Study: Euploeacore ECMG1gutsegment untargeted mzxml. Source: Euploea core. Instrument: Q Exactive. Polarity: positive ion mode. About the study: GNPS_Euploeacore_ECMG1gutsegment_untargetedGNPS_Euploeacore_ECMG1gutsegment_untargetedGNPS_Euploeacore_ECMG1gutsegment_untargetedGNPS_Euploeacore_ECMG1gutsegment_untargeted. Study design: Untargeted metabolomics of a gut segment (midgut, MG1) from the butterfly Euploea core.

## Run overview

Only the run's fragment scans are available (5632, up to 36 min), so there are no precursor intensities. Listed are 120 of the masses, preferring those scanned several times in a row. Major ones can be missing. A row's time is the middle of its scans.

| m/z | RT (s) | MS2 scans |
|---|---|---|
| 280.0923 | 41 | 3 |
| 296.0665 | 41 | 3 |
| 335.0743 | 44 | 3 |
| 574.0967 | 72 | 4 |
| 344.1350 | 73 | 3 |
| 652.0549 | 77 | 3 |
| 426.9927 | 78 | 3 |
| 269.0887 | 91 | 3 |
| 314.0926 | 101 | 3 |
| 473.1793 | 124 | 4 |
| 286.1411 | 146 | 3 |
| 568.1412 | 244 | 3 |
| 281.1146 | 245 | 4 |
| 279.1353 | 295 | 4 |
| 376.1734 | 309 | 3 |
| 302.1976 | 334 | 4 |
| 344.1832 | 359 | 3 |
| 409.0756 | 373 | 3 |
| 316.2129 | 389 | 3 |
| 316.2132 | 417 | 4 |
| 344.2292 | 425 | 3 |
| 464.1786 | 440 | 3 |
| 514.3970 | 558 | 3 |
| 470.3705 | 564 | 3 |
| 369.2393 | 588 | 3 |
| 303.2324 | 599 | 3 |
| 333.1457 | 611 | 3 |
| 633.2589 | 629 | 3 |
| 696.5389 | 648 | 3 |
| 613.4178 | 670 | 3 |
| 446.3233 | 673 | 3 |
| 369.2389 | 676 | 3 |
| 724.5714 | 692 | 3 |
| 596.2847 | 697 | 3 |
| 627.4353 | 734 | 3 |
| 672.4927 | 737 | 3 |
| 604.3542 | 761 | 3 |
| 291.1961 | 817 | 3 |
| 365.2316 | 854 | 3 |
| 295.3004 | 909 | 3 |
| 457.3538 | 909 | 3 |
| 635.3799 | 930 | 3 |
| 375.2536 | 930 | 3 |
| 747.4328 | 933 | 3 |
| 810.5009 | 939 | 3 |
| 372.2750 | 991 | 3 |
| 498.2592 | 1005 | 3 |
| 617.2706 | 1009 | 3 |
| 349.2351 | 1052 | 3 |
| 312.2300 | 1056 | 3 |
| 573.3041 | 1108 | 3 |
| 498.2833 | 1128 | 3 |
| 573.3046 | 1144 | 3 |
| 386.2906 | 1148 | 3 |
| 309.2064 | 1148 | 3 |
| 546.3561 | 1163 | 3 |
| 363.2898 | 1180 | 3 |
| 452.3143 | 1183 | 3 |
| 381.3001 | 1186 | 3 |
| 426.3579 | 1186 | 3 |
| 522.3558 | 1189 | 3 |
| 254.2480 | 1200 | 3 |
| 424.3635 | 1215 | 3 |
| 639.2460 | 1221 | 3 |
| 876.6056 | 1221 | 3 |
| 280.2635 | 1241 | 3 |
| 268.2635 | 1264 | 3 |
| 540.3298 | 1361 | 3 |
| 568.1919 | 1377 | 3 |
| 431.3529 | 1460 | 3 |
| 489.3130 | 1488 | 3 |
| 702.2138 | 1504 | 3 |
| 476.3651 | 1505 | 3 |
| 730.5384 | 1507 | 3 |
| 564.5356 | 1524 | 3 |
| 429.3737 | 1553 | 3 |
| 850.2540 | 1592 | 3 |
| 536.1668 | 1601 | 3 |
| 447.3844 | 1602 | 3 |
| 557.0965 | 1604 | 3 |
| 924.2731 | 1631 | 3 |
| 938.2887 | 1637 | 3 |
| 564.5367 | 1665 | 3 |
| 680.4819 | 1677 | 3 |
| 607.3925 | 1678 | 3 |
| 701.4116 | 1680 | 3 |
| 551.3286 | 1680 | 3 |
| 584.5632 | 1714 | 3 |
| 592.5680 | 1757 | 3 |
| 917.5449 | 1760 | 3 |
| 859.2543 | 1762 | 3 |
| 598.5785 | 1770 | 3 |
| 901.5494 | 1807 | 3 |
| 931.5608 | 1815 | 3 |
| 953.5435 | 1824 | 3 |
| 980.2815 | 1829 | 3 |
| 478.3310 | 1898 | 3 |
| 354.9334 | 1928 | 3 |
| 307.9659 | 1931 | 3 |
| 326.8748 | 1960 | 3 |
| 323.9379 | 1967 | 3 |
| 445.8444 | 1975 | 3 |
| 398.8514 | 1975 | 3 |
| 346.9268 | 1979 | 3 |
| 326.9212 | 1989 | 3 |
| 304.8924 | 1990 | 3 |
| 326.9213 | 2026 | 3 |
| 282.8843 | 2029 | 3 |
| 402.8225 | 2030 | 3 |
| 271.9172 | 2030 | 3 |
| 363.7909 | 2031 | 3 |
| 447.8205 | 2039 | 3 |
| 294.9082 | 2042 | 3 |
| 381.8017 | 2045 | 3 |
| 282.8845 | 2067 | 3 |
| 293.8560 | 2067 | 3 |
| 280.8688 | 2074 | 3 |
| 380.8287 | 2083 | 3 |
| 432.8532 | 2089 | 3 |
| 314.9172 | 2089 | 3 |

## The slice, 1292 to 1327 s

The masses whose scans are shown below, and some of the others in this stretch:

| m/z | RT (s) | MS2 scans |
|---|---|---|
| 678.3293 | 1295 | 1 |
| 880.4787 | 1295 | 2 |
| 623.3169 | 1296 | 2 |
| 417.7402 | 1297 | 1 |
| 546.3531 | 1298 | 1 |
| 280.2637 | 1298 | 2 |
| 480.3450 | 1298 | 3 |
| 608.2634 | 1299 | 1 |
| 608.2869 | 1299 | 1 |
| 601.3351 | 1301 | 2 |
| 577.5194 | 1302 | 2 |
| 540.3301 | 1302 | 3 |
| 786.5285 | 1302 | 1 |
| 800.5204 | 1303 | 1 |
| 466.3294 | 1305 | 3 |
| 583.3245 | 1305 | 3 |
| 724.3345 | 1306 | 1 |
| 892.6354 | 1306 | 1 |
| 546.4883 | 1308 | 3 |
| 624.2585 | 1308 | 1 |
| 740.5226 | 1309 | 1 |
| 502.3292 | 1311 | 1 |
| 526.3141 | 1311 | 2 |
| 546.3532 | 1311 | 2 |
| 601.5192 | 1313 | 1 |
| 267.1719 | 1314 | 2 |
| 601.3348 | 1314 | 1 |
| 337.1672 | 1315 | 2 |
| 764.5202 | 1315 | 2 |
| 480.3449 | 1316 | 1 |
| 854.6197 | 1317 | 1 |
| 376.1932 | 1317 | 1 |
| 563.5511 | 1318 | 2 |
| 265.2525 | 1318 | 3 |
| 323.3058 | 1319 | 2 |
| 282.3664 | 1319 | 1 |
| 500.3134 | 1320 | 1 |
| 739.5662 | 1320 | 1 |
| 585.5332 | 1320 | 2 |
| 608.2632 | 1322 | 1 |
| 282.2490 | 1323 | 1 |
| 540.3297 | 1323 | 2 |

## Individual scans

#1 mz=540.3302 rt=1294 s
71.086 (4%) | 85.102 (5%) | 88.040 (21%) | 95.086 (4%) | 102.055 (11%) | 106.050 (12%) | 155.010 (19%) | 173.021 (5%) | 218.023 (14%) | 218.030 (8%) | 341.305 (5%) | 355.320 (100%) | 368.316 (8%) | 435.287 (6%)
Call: Tentatively the lipid LPS 19:0 (C25H50NO9P, [M+H]+). (p = 0.63)

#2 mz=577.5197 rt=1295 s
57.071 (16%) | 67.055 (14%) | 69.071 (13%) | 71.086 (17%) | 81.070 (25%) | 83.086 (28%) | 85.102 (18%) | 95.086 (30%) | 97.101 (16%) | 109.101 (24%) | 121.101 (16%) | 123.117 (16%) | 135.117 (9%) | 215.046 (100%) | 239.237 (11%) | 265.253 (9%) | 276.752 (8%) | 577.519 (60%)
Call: Composition C37H69O4+; not identified further. (p = 0.98) Likely class: Glycerolipids.

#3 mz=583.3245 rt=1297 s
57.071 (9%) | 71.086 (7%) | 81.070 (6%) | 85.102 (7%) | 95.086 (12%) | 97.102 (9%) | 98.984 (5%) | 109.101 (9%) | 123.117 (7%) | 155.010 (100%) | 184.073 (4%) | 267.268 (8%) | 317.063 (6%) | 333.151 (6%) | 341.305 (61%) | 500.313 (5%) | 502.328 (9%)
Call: Tentatively the lipid LPI 18:0 (C27H53O12P, [M+H-H2O]+). (p = 0.57)

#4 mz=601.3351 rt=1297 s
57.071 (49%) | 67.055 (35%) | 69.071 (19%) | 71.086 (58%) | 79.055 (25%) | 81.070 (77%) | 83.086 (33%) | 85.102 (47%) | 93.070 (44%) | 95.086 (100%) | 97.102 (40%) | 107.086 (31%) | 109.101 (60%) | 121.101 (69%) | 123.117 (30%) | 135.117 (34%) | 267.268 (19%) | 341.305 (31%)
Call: Tentatively the lipid LPI 18:0 (C27H53O12P, [M+H]+). This ion alone may not settle the call. (p = 0.51)

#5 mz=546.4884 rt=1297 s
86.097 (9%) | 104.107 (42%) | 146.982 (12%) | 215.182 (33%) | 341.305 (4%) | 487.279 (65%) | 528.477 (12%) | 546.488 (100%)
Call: Mass differences fit H2O to 528.477. Small ions: 104.107 C5H14NO+, 86.097 C5H12N+.

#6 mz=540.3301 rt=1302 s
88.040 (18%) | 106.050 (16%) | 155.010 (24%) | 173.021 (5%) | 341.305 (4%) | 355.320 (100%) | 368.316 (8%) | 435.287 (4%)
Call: Tentatively the lipid LPS 19:0 (C25H50NO9P, [M+H]+). (p = 0.65)

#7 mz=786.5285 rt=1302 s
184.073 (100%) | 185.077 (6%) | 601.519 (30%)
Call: Likely formula C42H76NO10P ([M+H]+, ion C42H77NO10P+). (p = 0.96)

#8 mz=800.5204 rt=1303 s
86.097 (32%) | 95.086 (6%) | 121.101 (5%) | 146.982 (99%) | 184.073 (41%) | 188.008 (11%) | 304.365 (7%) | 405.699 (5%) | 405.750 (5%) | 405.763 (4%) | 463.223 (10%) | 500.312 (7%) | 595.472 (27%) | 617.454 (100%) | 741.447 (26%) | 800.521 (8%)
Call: Likely formula C44H76NO8P ([M+Na]+, ion C44H76NNaO8P+). (p = 0.91)

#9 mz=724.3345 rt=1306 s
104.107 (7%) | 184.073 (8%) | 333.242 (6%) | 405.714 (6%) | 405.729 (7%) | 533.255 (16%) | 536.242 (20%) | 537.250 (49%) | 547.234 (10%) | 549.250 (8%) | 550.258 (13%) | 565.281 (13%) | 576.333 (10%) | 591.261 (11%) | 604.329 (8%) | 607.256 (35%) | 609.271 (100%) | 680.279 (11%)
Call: Small ions: 104.107 C5H14NO+. Tentative formulas, best first: C39H50NO12+, score 0.41.

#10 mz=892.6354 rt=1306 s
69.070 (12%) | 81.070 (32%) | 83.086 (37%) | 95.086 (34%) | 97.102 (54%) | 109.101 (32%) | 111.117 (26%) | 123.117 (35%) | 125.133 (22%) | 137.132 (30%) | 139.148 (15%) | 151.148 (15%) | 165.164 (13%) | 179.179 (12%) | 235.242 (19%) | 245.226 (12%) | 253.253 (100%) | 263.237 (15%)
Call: Small ions: 123.117 C9H15+, 109.101 C8H13+, 97.102 C7H13+, 95.086 C7H11+, 83.086 C6H11+.

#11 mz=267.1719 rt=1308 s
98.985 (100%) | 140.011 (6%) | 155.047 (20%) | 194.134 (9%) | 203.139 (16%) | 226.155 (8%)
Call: C12H27O4P, [M+H]+: Tributyl phosphate or an isomer (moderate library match). CCCCOP(=O)(OCCCC)OCCCC

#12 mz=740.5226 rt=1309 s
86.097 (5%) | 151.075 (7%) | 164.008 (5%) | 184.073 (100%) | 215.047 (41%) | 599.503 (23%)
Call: Composition C41H75NO8P+; not identified further. (p = 0.99)

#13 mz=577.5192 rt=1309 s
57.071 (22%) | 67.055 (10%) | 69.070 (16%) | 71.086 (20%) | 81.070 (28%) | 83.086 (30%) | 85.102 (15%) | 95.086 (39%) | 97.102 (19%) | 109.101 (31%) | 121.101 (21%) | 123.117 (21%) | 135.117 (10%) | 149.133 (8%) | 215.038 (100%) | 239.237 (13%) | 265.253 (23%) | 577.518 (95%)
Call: Composition C37H69O4+; not identified further. (p = 0.97) Likely class: Glycerolipids.

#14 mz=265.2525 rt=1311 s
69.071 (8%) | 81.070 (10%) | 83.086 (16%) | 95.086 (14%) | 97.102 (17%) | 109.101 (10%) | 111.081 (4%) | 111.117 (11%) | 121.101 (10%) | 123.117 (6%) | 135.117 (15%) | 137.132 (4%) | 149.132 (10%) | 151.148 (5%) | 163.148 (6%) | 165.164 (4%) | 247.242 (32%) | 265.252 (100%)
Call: Composition C18H33O+; not identified further. (p = 1.00)

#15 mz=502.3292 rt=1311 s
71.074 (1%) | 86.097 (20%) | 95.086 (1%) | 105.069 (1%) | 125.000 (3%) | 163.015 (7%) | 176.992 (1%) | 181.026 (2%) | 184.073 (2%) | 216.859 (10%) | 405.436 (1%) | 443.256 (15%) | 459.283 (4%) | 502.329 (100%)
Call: Mass differences fit C3H9N to 443.256. Ion formula probably C26H49NO6P+. (p = 0.82)

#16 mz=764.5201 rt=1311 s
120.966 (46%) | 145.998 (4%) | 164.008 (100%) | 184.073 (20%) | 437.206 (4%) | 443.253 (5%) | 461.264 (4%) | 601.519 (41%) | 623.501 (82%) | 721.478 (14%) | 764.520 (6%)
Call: Composition C41H76NNaO8P+; not identified further. (p = 0.98) Likely class: Glycerophospholipids.

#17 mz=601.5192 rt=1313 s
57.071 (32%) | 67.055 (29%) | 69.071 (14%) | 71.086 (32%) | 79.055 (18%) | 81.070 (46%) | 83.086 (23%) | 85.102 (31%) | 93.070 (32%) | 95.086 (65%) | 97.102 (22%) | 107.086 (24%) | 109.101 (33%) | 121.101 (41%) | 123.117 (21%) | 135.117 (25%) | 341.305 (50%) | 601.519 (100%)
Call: Ion formula probably C39H69O4+. (p = 0.89)

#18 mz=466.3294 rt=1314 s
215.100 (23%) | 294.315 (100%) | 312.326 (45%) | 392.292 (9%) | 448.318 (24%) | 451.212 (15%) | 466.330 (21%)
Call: Likely formula C23H48NO6P ([M+H]+, ion C23H49NO6P+). (p = 0.95)

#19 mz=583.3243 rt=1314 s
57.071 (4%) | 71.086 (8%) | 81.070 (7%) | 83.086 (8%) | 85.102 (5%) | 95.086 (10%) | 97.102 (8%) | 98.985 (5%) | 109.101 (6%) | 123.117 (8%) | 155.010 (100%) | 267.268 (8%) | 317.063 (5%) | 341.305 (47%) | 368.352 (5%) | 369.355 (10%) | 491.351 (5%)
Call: Tentatively the lipid LPI 18:0 (C27H53O12P, [M+H-H2O]+). (p = 0.68)

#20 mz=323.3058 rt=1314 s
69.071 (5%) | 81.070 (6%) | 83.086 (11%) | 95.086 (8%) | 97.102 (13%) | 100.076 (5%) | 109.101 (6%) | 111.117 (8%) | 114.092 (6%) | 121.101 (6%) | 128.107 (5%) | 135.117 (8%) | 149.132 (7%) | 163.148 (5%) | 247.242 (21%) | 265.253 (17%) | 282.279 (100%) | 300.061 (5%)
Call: Composition C20H39N2O+; not identified further. This ion alone may not settle the call. (p = 0.90)

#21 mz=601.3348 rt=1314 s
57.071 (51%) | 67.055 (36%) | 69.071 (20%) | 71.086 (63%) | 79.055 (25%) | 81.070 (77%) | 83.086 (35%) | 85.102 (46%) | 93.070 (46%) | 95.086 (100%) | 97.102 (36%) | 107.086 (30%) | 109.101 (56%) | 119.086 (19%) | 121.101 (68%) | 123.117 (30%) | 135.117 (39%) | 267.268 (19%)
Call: Ion formula probably C27H54O12P+. This ion alone may not settle the call. (p = 0.79)

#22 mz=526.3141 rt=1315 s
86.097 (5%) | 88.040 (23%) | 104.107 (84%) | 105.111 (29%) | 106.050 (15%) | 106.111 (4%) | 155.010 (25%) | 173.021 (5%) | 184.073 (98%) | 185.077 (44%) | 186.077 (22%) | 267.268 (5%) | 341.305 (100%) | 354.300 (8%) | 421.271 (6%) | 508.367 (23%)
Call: Tentatively the lipid LPS 18:0 (C24H48NO9P, [M+H]+). A better scan would help confirm this. (p = 0.76)

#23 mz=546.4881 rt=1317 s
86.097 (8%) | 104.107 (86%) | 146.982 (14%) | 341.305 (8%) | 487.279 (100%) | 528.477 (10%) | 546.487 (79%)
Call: Mass differences fit H2O to 528.477. Small ions: 104.107 C5H14NO+, 86.097 C5H12N+.

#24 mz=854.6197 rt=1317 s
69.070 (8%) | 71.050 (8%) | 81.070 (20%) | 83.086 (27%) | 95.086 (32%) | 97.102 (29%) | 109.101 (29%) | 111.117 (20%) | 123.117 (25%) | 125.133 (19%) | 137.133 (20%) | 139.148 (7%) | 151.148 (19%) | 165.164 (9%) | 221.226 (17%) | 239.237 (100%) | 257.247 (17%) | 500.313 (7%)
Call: Small ions: 123.117 C9H15+, 109.101 C8H13+, 97.102 C7H13+, 95.086 C7H11+, 83.086 C6H11+.

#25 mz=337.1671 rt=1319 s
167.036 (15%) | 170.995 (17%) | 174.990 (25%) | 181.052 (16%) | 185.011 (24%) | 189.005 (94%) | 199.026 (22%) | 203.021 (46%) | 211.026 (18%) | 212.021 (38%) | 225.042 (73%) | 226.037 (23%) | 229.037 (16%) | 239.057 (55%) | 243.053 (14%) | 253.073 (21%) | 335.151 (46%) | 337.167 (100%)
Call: Likely metal adduct ion. (p = 0.52)

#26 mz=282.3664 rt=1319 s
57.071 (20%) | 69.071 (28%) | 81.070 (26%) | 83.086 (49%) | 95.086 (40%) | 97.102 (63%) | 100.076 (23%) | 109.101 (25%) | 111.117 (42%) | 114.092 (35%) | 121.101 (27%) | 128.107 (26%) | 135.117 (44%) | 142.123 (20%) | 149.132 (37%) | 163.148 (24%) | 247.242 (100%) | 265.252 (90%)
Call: Small ions: 81.070 C6H9+, 69.071 C5H9+, 57.071 C4H9+.

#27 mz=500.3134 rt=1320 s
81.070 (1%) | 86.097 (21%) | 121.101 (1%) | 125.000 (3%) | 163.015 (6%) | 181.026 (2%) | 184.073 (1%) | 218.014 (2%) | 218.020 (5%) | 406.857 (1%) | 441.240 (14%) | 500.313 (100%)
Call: Mass differences fit C3H9N to 441.240. Tentatively the lipid LPC 18:3 (C26H48NO7P, [M+H-H2O]+). (p = 0.63)

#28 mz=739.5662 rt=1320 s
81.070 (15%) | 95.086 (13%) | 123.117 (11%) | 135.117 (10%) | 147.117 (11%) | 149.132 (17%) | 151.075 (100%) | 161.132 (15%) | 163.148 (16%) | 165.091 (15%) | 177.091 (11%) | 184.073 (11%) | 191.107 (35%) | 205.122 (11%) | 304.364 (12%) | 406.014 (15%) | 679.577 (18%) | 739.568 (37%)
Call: Small ions: 163.148 C12H19+, 161.132 C12H17+, 149.132 C11H17+, 95.086 C7H11+, 81.070 C6H9+.

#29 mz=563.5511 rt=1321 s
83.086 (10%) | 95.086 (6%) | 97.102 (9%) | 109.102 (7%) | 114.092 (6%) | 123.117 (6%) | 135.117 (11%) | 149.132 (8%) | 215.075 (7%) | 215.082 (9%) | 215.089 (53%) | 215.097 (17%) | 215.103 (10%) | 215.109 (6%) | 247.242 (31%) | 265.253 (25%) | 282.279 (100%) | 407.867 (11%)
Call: Composition C36H71N2O2+; not identified further. (p = 1.00)

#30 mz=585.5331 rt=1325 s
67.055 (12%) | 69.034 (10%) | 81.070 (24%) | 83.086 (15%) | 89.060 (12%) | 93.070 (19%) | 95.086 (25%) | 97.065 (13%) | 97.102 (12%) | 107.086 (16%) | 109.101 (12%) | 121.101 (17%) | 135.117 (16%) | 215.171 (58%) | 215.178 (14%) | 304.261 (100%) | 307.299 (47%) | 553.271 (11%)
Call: Composition C36H70N2NaO2+; not identified further. This ion alone may not settle the call. (p = 0.93)

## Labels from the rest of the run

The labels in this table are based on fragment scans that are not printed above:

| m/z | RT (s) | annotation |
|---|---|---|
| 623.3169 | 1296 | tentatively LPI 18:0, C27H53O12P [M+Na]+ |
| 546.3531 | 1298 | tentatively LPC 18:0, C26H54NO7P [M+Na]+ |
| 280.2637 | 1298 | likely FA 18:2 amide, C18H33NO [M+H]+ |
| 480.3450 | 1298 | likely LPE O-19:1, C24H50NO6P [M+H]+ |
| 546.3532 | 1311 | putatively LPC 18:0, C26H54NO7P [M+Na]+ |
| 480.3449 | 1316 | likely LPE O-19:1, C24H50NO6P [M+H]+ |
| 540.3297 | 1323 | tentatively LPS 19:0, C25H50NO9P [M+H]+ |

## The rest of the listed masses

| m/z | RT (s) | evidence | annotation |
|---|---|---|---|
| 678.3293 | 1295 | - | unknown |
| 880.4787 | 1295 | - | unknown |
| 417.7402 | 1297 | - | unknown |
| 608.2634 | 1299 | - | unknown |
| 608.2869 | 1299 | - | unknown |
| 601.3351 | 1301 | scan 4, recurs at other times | tentatively LPI 18:0, C27H53O12P [M+H]+ (perhaps background, or a peak's tail) |
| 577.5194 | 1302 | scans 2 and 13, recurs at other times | C37H69O4+ (perhaps background, or a peak's tail) |
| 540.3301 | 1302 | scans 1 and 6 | tentatively LPS 19:0, C25H50NO9P [M+H]+ |
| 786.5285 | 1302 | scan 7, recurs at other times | probably C42H76NO10P [M+H]+ (perhaps background, or a peak's tail) |
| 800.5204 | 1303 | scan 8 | probably C44H76NO8P [M+Na]+ |
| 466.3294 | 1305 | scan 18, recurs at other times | probably C23H48NO6P [M+H]+ (perhaps background, or a peak's tail) |
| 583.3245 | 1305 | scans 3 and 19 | tentatively LPI 18:0, C27H53O12P [M+H-H2O]+ |
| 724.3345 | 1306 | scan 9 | unknown |
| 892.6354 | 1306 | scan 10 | unknown |
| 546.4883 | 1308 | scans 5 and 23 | unknown |
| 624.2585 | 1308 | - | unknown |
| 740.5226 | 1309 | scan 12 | C41H75NO8P+ |
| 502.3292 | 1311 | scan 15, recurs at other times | tentatively C26H49NO6P+ (perhaps background, or a peak's tail) |
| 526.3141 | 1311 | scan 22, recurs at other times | tentatively LPS 18:0, C24H48NO9P [M+H]+ (perhaps background, or a peak's tail) |
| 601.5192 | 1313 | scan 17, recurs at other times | tentatively C39H69O4+ (perhaps background, or a peak's tail) |
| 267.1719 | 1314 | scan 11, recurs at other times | tentatively Tributyl phosphate or an isomer, C12H27O4P [M+H]+, usually a lab contaminant (perhaps background, or a peak's tail) |
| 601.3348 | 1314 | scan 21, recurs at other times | tentatively C27H54O12P+ (perhaps background, or a peak's tail) |
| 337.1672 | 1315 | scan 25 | probably a metal adduct ion |
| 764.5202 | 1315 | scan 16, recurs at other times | C41H76NNaO8P+ (perhaps background, or a peak's tail) |
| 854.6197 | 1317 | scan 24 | unknown |
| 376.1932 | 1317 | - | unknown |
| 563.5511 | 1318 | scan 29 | C36H71N2O2+ |
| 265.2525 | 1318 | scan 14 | C18H33O+ |
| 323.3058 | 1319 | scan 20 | probably C20H39N2O+ |
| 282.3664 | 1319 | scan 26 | unknown |
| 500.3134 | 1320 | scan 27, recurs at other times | tentatively LPC 18:3, C26H48NO7P [M+H-H2O]+ (perhaps background, or a peak's tail) |
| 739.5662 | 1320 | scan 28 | unknown |
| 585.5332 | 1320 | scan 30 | probably C36H70N2NaO2+ |
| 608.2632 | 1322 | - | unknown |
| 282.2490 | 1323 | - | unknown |